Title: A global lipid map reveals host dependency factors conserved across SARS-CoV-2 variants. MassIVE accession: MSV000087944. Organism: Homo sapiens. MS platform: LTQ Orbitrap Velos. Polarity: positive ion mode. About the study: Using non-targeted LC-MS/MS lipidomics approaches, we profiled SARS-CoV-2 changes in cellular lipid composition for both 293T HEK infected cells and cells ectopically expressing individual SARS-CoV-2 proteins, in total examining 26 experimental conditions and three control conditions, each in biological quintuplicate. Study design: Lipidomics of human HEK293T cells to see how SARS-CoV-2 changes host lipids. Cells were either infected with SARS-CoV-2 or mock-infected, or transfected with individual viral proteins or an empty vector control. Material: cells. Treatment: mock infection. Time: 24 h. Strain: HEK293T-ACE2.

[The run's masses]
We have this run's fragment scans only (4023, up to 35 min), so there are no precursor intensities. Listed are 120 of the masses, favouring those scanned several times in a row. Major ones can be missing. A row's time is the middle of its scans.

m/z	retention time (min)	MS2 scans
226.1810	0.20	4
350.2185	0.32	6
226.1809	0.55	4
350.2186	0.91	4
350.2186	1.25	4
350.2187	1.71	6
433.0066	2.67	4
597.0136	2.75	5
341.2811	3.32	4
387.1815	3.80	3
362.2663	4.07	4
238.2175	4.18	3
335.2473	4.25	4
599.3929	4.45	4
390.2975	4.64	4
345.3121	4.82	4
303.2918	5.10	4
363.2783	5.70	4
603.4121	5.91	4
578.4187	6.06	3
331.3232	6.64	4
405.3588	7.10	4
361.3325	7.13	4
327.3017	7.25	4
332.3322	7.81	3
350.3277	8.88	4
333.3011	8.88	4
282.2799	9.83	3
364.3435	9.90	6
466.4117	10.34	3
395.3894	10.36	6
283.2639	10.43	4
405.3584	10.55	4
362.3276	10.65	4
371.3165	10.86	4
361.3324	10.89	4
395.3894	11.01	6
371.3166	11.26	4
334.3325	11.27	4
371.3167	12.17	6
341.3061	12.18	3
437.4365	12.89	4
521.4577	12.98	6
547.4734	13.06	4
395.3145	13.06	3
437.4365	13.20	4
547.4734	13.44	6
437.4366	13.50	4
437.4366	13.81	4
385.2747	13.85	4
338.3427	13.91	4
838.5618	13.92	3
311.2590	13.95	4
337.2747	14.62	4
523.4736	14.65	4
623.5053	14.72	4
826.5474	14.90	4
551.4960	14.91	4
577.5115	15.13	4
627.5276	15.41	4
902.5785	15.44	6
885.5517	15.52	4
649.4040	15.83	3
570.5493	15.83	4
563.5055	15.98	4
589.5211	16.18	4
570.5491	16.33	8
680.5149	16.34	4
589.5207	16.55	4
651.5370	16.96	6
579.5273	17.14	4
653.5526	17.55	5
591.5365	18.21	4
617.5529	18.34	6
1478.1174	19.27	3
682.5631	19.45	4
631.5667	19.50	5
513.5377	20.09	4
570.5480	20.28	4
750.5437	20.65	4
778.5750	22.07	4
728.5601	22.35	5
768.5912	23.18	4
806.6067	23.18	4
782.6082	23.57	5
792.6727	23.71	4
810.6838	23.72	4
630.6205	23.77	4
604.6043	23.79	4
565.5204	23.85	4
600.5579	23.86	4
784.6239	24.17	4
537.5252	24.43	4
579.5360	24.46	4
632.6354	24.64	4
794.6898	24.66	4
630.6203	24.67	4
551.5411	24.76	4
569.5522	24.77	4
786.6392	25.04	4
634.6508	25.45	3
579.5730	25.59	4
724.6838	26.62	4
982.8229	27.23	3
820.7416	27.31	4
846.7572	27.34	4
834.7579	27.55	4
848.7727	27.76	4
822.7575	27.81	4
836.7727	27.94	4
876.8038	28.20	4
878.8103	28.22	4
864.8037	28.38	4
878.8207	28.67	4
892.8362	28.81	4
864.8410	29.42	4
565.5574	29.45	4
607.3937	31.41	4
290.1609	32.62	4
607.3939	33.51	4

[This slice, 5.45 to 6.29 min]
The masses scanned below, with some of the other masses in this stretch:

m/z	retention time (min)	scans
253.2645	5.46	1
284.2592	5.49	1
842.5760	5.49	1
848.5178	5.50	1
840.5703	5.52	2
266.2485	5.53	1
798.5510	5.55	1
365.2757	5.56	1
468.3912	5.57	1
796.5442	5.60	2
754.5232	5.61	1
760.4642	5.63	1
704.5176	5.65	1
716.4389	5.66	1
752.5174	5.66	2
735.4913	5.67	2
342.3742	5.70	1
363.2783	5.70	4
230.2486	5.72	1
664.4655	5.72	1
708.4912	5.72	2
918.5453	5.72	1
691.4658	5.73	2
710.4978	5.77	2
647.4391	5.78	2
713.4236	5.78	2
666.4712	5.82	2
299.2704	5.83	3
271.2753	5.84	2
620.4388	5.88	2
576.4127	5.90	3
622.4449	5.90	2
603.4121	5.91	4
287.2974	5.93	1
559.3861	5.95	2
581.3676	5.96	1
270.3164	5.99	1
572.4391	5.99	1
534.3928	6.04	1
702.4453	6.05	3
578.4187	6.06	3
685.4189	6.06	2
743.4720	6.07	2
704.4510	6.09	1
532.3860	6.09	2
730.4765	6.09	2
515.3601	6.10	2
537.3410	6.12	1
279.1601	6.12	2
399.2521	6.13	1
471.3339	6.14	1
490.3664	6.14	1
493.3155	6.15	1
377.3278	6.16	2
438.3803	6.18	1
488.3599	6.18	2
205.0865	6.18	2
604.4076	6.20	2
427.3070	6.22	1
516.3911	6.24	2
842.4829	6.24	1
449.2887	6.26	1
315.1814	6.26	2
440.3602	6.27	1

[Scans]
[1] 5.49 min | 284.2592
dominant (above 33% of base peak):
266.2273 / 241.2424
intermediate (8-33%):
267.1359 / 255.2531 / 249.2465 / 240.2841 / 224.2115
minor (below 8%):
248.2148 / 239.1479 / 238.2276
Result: The ion is C17H34NO2+. Much of the strong signal is not assigned to this ion.

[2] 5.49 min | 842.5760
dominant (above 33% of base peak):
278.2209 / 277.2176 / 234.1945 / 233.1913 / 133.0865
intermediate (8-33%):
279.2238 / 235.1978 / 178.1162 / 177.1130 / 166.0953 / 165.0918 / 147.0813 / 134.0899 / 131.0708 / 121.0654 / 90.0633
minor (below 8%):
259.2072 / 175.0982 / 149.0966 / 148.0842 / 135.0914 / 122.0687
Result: Likely formula C42H78O15 ([M+NH4]+, ion C42H82NO15+). What was isolated is the M+2 isotope of that ion. (p = 0.74)

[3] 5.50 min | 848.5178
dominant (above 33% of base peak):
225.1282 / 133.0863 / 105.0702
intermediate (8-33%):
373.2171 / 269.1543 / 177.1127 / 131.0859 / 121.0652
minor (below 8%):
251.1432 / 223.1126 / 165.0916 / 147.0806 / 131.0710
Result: Assigned product ions: 373.2171 C26H29O2+, 225.1282 C16H17O+, 105.0702 C8H9+. Tentative composition C46H74NO13+. (p = 0.56)

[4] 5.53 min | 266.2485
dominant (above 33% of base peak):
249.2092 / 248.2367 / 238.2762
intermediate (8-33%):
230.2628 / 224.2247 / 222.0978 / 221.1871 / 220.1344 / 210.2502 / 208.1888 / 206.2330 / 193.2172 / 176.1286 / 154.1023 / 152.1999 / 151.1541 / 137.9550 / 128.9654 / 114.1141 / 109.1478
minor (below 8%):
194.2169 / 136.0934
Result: The ion is C17H32NO+. Much of the strong signal is not assigned to this ion.

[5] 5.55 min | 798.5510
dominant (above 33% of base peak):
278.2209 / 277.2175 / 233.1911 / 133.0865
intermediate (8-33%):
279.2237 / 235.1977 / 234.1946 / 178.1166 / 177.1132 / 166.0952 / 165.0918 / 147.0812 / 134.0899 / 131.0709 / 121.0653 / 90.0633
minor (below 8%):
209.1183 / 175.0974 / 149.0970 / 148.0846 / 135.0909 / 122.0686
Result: Likely formula C40H74O14 ([M+NH4]+, ion C40H78NO14+). What was isolated is the M+2 isotope of that ion. (p = 0.73)

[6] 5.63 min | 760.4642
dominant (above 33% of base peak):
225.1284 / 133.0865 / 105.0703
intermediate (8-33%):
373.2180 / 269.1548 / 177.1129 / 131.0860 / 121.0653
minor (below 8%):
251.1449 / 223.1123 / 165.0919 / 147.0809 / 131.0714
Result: Fragments with one fitting formula: 131.0860 C10H11+, 105.0703 C8H9+. No formula scored well. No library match.

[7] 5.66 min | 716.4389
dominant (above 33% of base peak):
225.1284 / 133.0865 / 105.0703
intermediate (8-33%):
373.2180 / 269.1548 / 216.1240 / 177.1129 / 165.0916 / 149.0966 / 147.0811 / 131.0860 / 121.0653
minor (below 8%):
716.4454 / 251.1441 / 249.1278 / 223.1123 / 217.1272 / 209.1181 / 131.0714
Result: Fragments with one fitting formula: 131.0860 C10H11+, 105.0703 C8H9+. Formula candidates: C40H62NO10+ 0.16. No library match.

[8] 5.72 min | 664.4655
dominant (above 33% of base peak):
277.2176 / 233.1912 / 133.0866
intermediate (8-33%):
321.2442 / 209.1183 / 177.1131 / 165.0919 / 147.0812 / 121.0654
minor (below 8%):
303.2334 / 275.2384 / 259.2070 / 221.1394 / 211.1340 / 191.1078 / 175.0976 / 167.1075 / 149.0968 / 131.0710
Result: Assigned product ions: 277.2176 C18H29O2+, 233.1912 C16H25O+, 177.1131 C8H17O4+, 165.0919 C10H13O2+, 133.0866 C6H13O3+, 121.0654 C8H9O+. Likely formula C34H62O11 ([M+NH4]+, ion C34H66NO11+). (p = 0.97).
Possible structures for C34H62O11 [M+NH4]+ (probability): Oxtoxynol-10, CC(C)(C)CC(C)(C)c1ccc(OCCOCCOCCOCCOCCOCCOCCOCCOCCOCCO)cc1 (0.47); CCCCCCCCc1ccc(OCCOCCOCCOCCOCCOCCOCCOCCOCCOCCO)cc1 (0.09); CCCCCC(C)(C)c1ccc(OCCOCCOCCOCCOCCOCCOCCOCCOCCOCCO)cc1 (0.03); something else (0.41)

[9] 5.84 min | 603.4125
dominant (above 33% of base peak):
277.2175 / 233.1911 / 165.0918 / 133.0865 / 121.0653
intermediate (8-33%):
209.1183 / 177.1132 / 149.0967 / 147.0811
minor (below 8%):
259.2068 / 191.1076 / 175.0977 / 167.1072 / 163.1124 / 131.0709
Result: Peaks explained: 277.2175 C18H29O2+, 133.0865 C6H13O3+. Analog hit: Nonoxynol-9 | CCCCCCCCCc1ccc(OCCOCCOCCOCCOCCOCCOCCOCCOCCO)cc1 | [M+H]+ | delta -14.0157 | -CH2. That gives C32H58O10 ([M+H]+). Probably one CH2 fewer (demethylated form or lower homolog); the site is not known. The link is tentative.

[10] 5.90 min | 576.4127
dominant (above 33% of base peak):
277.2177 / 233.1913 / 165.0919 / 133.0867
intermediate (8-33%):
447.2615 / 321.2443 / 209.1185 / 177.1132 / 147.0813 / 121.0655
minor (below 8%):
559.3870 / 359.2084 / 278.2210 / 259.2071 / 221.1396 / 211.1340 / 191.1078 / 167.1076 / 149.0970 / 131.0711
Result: Assigned product ions: 277.2177 C18H29O2+, 133.0867 C6H13O3+. Tentatively Anapoe-X-114, CC(C)(C)CC(C)(C)c1ccc(OCCOCCOCCOCCOCCOCCOCCOCCO)cc1 (C30H54O9, [M+NH4]+). (p = 0.61). Likely class: Benzene and substituted derivatives.
Possible structures for C30H54O9 [M+NH4]+ (probability): Anapoe-X-114, CC(C)(C)CC(C)(C)c1ccc(OCCOCCOCCOCCOCCOCCOCCOCCO)cc1 (0.61); something else (0.39)

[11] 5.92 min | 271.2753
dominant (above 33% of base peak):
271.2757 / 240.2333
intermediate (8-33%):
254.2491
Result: Fragments: 254.2491 C16H32NO+, 240.2333 C15H30NO+. Likely formula C16H34N2O ([M+H]+, ion C16H35N2O+). (p = 0.99).
Possible structures for C16H34N2O [M+H]+ (probability): N-[3-(methylamino)propyl]dodecanamide, CCCCCCCCCCCC(=O)NCCCNC (0.08); N-(3-aminopropyl)-N-methyldodecanamide, CCCCCCCCCCCC(=O)N(C)CCCN (0.06); something else (0.86)

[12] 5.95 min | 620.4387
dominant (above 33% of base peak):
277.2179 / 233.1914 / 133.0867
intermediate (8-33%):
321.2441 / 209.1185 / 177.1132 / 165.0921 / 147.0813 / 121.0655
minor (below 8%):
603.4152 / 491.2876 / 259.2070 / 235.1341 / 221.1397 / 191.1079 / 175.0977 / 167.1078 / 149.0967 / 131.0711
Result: Appears at about the same time as scan 9, and together they fit one molecule, C32H58O10, as [M+H]+ there and [M+NH4]+ here. The ion is then C32H62NO10+.
Possible structures for C32H58O10 [M+NH4]+ (probability): Igepal CA, CC(C)(C)CC(C)(C)c1ccc(OCCOCCOCCOCCOCCOCCOCCOCCOCCO)cc1 (0.44); CCCCCCCCc1ccc(OCCOCCOCCOCCOCCOCCOCCOCCOCCO)cc1 (0.14); something else (0.42)

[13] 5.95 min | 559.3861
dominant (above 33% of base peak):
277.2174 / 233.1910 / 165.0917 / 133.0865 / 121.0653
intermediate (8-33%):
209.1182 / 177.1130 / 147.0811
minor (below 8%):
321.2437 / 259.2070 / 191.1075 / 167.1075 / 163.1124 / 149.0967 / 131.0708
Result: Elutes with scan 10, and together they fit one molecule, C30H54O9, as [M+NH4]+ there and [M+H]+ here. That would make the ion C30H55O9+.

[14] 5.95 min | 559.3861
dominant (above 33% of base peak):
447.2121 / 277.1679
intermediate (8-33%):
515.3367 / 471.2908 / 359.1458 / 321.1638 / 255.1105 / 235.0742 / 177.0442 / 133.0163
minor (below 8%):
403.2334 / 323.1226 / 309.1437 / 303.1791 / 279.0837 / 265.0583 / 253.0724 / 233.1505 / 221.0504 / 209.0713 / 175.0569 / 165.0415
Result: Elutes with scan 10, and together they fit one molecule, C30H54O9, as [M+NH4]+ there and [M+H]+ here. So this ion is probably C30H55O9+.

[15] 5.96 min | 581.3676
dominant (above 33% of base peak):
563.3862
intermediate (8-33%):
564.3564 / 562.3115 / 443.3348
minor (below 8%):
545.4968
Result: Comes out with scan 10, and together they fit one molecule, C30H54O9, as [M+NH4]+ there and [M+Na]+ here. So this ion is probably C30H54NaO9+.

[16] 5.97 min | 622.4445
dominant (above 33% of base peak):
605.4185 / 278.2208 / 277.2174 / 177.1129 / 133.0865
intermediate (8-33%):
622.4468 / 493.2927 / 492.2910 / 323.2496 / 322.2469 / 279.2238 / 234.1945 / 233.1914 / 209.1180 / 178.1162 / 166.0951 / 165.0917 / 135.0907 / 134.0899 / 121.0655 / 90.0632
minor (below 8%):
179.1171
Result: Neutral losses: NH3 to 605.4185. The ion is C32H62NO10+. What was isolated is the M+2 isotope of that ion. (p = 0.91)

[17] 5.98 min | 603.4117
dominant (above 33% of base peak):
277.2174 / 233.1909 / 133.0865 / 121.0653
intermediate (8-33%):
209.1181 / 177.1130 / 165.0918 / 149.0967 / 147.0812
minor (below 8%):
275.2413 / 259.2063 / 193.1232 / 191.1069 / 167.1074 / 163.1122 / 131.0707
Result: Fragment formulas: 277.2174 C18H29O2+, 233.1909 C16H25O+, 165.0918 C10H13O2+, 147.0812 C10H11O+, 133.0865 C6H13O3+, 121.0653 C8H9O+. Level 3: related to the [M+H]+ ion of Nonoxynol-9, CCCCCCCCCc1ccc(OCCOCCOCCOCCOCCOCCOCCOCCOCCO)cc1, with -CH2 (-14.0157 Da). Likely C32H58O10, observed as [M+H]+. Reads as one CH2 fewer (demethylated form or lower homolog). The scaffold is a hypothesis.

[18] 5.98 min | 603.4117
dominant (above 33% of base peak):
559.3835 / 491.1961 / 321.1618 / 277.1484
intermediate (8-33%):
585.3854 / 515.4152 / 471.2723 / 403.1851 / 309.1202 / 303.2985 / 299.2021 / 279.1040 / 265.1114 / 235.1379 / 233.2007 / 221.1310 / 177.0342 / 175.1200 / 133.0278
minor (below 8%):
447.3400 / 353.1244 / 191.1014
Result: Tentative composition C32H59O10+. A better scan would help confirm this. Much of the strong signal is not assigned to this ion.

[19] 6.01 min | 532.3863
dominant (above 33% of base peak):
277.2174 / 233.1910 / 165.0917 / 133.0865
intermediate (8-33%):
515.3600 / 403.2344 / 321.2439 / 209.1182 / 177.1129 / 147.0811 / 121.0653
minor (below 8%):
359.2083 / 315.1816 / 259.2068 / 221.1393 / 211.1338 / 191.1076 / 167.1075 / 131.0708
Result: Neutral losses: NH3 to 515.3600. Fragment formulas: 277.2174 C18H29O2+, 165.0917 C10H13O2+. Likely CC(C)(C)CC(C)(C)c1ccc(OCCOCCOCCOCCOCCOCCOCCO)cc1 (C28H50O8, [M+NH4]+). (p = 0.74). Likely class: Benzene and substituted derivatives.
Possible structures for C28H50O8 [M+NH4]+ (probability): CC(C)(C)CC(C)(C)c1ccc(OCCOCCOCCOCCOCCOCCOCCO)cc1 (0.74); something else (0.26)

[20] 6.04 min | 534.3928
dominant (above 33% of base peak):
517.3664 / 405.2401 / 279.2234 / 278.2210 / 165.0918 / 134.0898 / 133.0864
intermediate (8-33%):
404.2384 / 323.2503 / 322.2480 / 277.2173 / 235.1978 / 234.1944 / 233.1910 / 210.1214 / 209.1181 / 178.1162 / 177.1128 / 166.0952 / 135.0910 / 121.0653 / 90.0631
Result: Neutral losses: NH3 to 517.3664. Tentative composition C28H54NO8+. What was isolated is the M+2 isotope of that ion.

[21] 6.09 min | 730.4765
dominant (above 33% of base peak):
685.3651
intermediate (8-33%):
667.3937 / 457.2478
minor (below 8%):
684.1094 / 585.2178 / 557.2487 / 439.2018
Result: Tentative composition C38H68NO12+. A better scan would help confirm this. Much of the strong signal is not assigned to this ion.

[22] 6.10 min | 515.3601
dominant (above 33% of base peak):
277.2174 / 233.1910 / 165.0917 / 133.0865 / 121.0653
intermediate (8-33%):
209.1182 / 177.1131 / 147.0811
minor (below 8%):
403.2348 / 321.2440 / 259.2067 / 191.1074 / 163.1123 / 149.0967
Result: Elutes with scan 19, and the two masses fit one molecule, C28H50O8, as [M+NH4]+ there and [M+H]+ here. Assigned ions: 277.2174 C18H29O2+, 233.1910 C16H25O+, 165.0917 C10H13O2+. Tentatively CC(C)(C)CC(C)(C)c1ccc(OCCOCCOCCOCCOCCOCCOCCO)cc1 (C28H50O8, [M+H]+). (p = 0.67). Likely class: Benzene and substituted derivatives.
Possible structures for C28H50O8 [M+H]+ (probability): CC(C)(C)CC(C)(C)c1ccc(OCCOCCOCCOCCOCCOCCOCCO)cc1 (0.67); CCCCCCCCc1ccc(OCCOCCOCCOCCOCCOCCOCCO)cc1 (0.03); something else (0.30)

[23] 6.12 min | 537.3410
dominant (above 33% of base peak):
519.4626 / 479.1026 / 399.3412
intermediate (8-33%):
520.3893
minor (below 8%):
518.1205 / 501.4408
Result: Comes out with scan 19, and the two masses fit one molecule, C28H50O8, as [M+NH4]+ there and [M+Na]+ here. The ion is then C28H50NaO8+.

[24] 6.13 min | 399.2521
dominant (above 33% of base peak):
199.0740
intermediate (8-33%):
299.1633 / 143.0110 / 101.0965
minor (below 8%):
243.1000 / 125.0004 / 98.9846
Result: Fragments: 299.1633 C12H28O6P+, 199.0740 C6H16O5P+, 101.0965 C6H13O+. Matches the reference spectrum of Tri(butoxyethyl)phosphate. Formula C18H39O7P, ion [M+H]+, structure CCCCOCCOP(=O)(OCCOCCCC)OCCOCCCC. A positional isomer or stereoisomer could give the same spectrum.

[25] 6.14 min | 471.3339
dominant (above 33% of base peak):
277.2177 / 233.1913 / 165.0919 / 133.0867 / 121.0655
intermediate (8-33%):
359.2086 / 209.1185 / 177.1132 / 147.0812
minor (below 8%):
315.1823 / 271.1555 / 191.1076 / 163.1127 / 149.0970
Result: Assigned ions: 277.2177 C18H29O2+, 233.1913 C16H25O+, 165.0919 C10H13O2+, 121.0655 C8H9O+. Tentatively CC(C)(C)CC(C)(C)c1ccc(OCCOCCOCCOCCOCCOCCO)cc1 (C26H46O7, [M+H]+). (p = 0.67).
Possible structures for C26H46O7 [M+H]+ (probability): CC(C)(C)CC(C)(C)c1ccc(OCCOCCOCCOCCOCCOCCO)cc1 (0.67); something else (0.33)

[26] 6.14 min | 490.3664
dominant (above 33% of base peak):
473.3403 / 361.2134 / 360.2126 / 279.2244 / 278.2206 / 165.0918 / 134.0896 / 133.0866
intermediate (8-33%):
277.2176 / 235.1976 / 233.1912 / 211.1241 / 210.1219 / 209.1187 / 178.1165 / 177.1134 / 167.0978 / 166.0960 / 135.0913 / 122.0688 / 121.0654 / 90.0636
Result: Neutral losses: NH3 to 473.3403. Tentative composition C26H50NO7+. What was isolated is the M+2 isotope of that ion.

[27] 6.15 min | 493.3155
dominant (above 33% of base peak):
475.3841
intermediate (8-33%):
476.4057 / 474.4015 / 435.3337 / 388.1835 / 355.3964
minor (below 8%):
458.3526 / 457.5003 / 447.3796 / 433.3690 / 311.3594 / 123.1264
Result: Appears at about the same time as scan 25, and the two masses fit one molecule, C26H46O7, as [M+H]+ there and [M+Na]+ here. That would make the ion C26H46NaO7+.

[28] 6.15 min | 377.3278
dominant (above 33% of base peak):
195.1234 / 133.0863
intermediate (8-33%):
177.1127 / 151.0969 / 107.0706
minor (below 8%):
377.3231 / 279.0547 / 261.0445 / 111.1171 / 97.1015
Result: Assigned ions: 195.1234 C8H19O5+, 151.0969 C6H15O4+, 107.0706 C4H11O3+, 97.1015 C7H13+. Likely formula C21H44O5 ([M+H]+, ion C21H45O5+). (p = 0.98) Likely class: Organooxygen compounds.

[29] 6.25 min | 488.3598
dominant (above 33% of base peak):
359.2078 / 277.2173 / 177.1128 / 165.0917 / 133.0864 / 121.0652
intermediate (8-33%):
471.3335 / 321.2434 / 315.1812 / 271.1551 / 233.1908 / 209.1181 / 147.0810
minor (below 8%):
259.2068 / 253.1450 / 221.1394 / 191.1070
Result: Comes out with scan 25, and together they fit one molecule, C26H46O7, as [M+H]+ there and [M+NH4]+ here. Neutral losses: NH3 to 471.3335. Fragments: 359.2078 C18H31O7+, 233.1908 C16H25O+, 165.0917 C10H13O2+, 121.0652 C8H9O+. Likely CC(C)(C)CC(C)(C)c1ccc(OCCOCCOCCOCCOCCOCCO)cc1 (C26H46O7, [M+NH4]+). (p = 0.73).
Possible structures for C26H46O7 [M+NH4]+ (probability): CC(C)(C)CC(C)(C)c1ccc(OCCOCCOCCOCCOCCOCCO)cc1 (0.73); something else (0.27)

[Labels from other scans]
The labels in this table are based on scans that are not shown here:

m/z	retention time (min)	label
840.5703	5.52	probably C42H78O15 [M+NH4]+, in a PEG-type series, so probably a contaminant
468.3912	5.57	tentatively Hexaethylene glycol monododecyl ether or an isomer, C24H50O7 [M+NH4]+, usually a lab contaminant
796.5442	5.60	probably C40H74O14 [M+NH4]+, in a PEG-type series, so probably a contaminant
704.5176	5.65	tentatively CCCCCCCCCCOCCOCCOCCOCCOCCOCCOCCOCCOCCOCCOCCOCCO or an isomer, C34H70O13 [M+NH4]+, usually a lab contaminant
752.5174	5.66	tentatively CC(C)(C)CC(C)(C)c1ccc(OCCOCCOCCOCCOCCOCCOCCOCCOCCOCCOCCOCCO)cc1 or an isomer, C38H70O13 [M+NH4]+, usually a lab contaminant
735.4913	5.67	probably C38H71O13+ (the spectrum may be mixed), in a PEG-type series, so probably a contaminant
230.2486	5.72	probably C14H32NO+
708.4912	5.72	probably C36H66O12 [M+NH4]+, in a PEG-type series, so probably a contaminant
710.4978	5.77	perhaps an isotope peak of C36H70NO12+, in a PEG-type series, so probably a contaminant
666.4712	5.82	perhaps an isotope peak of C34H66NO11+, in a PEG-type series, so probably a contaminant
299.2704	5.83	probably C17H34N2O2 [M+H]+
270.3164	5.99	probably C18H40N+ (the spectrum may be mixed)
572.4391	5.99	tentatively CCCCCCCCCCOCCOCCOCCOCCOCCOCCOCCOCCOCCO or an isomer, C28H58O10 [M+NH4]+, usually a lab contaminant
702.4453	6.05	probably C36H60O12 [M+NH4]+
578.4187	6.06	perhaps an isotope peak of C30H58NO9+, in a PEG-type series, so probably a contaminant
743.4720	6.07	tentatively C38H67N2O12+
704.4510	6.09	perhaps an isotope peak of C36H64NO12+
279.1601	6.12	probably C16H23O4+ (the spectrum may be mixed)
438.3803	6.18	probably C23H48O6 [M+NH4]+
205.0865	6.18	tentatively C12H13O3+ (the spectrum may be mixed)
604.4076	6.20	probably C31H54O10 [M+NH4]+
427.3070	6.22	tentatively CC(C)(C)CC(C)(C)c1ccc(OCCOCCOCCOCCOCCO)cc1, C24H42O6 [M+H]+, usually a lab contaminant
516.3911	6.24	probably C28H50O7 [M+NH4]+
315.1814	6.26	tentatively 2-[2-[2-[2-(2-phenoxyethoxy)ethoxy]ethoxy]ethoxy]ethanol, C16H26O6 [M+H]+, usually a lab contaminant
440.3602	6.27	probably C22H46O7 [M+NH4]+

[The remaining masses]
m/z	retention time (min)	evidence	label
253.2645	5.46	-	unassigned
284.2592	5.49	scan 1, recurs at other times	probably C17H34NO2+ (the spectrum may be mixed) (perhaps background, or a peak's tail)
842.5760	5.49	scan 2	perhaps an isotope peak of C42H82NO15+, in a PEG-type series, so probably a contaminant
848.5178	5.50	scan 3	tentatively C46H74NO13+
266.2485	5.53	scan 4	probably C17H32NO+ (the spectrum may be mixed)
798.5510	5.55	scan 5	perhaps an isotope peak of C40H78NO14+, in a PEG-type series, so probably a contaminant
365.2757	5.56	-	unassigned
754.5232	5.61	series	probably a PEG-type polymer or detergent, one of a series with steps of C2H4O
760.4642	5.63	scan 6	unassigned
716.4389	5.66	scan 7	unassigned
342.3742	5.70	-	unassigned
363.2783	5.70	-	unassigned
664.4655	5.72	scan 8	probably C34H62O11 [M+NH4]+, in a PEG-type series, so probably a contaminant
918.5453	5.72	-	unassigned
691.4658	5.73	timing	probably [M+H]+ of the molecule that gives 708.4912 (C36H66O12), in a PEG-type series, so probably a contaminant
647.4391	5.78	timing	probably [M+H]+ of the molecule that gives 664.4655 (C34H62O11), in a PEG-type series, so probably a contaminant
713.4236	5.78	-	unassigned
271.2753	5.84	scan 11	probably C16H34N2O [M+H]+
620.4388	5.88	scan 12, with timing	probably [M+NH4]+ of the molecule that gives 603.4121 (C32H58O10), in a PEG-type series, so probably a contaminant
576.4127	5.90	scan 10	tentatively Anapoe-X-114, C30H54O9 [M+NH4]+, usually a lab contaminant
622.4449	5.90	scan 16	perhaps an isotope peak of C32H62NO10+, in a PEG-type series, so probably a contaminant
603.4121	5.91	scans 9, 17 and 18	probably C32H58O10 [M+H]+, in a PEG-type series, so probably a contaminant
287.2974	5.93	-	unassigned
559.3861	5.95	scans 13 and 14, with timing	probably [M+H]+ of the molecule that gives 576.4127 (tentatively Anapoe-X-114), usually a lab contaminant
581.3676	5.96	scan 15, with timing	probably [M+Na]+ of the molecule that gives 576.4127 (tentatively Anapoe-X-114), usually a lab contaminant
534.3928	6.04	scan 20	perhaps an isotope peak of C28H54NO8+, in a PEG-type series, so probably a contaminant
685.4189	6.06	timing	probably [M+H]+ of the molecule that gives 702.4453 (C36H60O12)
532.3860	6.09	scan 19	likely CC(C)(C)CC(C)(C)c1ccc(OCCOCCOCCOCCOCCOCCOCCO)cc1, C28H50O8 [M+NH4]+, usually a lab contaminant
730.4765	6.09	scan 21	tentatively C38H68NO12+ (the spectrum may be mixed)
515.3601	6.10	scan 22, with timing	probably [M+H]+ of the molecule that gives 532.3860 (C28H50O8), usually a lab contaminant
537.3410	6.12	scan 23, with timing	probably [M+Na]+ of the molecule that gives 532.3860 (C28H50O8), usually a lab contaminant
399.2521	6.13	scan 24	putatively Tri(butoxyethyl)phosphate, C18H39O7P [M+H]+, usually a lab contaminant
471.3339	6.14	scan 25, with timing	probably [M+H]+ of the molecule that gives 488.3599 (C26H46O7), usually a lab contaminant
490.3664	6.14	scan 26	perhaps an isotope peak of C26H50NO7+, in a PEG-type series, so probably a contaminant
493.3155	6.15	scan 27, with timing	probably [M+Na]+ of the molecule that gives 488.3599 (C26H46O7), usually a lab contaminant
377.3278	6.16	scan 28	probably C21H44O5 [M+H]+
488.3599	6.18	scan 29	likely CC(C)(C)CC(C)(C)c1ccc(OCCOCCOCCOCCOCCOCCO)cc1, C26H46O7 [M+NH4]+, usually a lab contaminant
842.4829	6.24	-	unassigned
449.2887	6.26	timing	probably [M+Na]+ of the molecule that gives 427.3070 (tentatively CC(C)(C)CC(C)(C)c1ccc(OCCOCCOCCOCCOCCO)cc1), usually a lab contaminant

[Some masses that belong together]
- At 5.72 min, 2 masses probably come from one molecule, C34H62O11, in a PEG-type series, so probably a contaminant: 664.4655 [M+NH4]+ and 647.4391 [M+H]+.
- At 5.72 min, 2 masses probably come from one molecule, C36H66O12, in a PEG-type series, so probably a contaminant: 708.4912 [M+NH4]+ and 691.4658 [M+H]+.
- At 5.90 min, 3 masses probably come from one molecule, tentatively Anapoe-X-114 (C30H54O9), usually a lab contaminant: 576.4127 [M+NH4]+, 559.3861 [M+H]+ and 581.3676 [M+Na]+.
- At 5.91 min, 2 masses probably come from one molecule, C32H58O10, in a PEG-type series, so probably a contaminant: 603.4121 [M+H]+ and 620.4388 [M+NH4]+.
- At 6.05 min, 2 masses probably come from one molecule, C36H60O12: 702.4453 [M+NH4]+ and 685.4189 [M+H]+.
- At 6.09 min, 3 masses probably come from one molecule, likely CC(C)(C)CC(C)(C)c1ccc(OCCOCCOCCOCCOCCOCCOCCO)cc1 (C28H50O8), usually a lab contaminant: 532.3860 [M+NH4]+, 515.3601 [M+H]+ and 537.3410 [M+Na]+.
- At 6.18 min, 3 masses probably come from one molecule, likely CC(C)(C)CC(C)(C)c1ccc(OCCOCCOCCOCCOCCOCCO)cc1 (C26H46O7), usually a lab contaminant: 488.3599 [M+NH4]+, 471.3339 [M+H]+ and 493.3155 [M+Na]+.
- At 6.22 min, 2 masses probably come from one molecule, tentatively CC(C)(C)CC(C)(C)c1ccc(OCCOCCOCCOCCOCCO)cc1 (C24H42O6), usually a lab contaminant: 427.3070 [M+H]+ and 449.2887 [M+Na]+.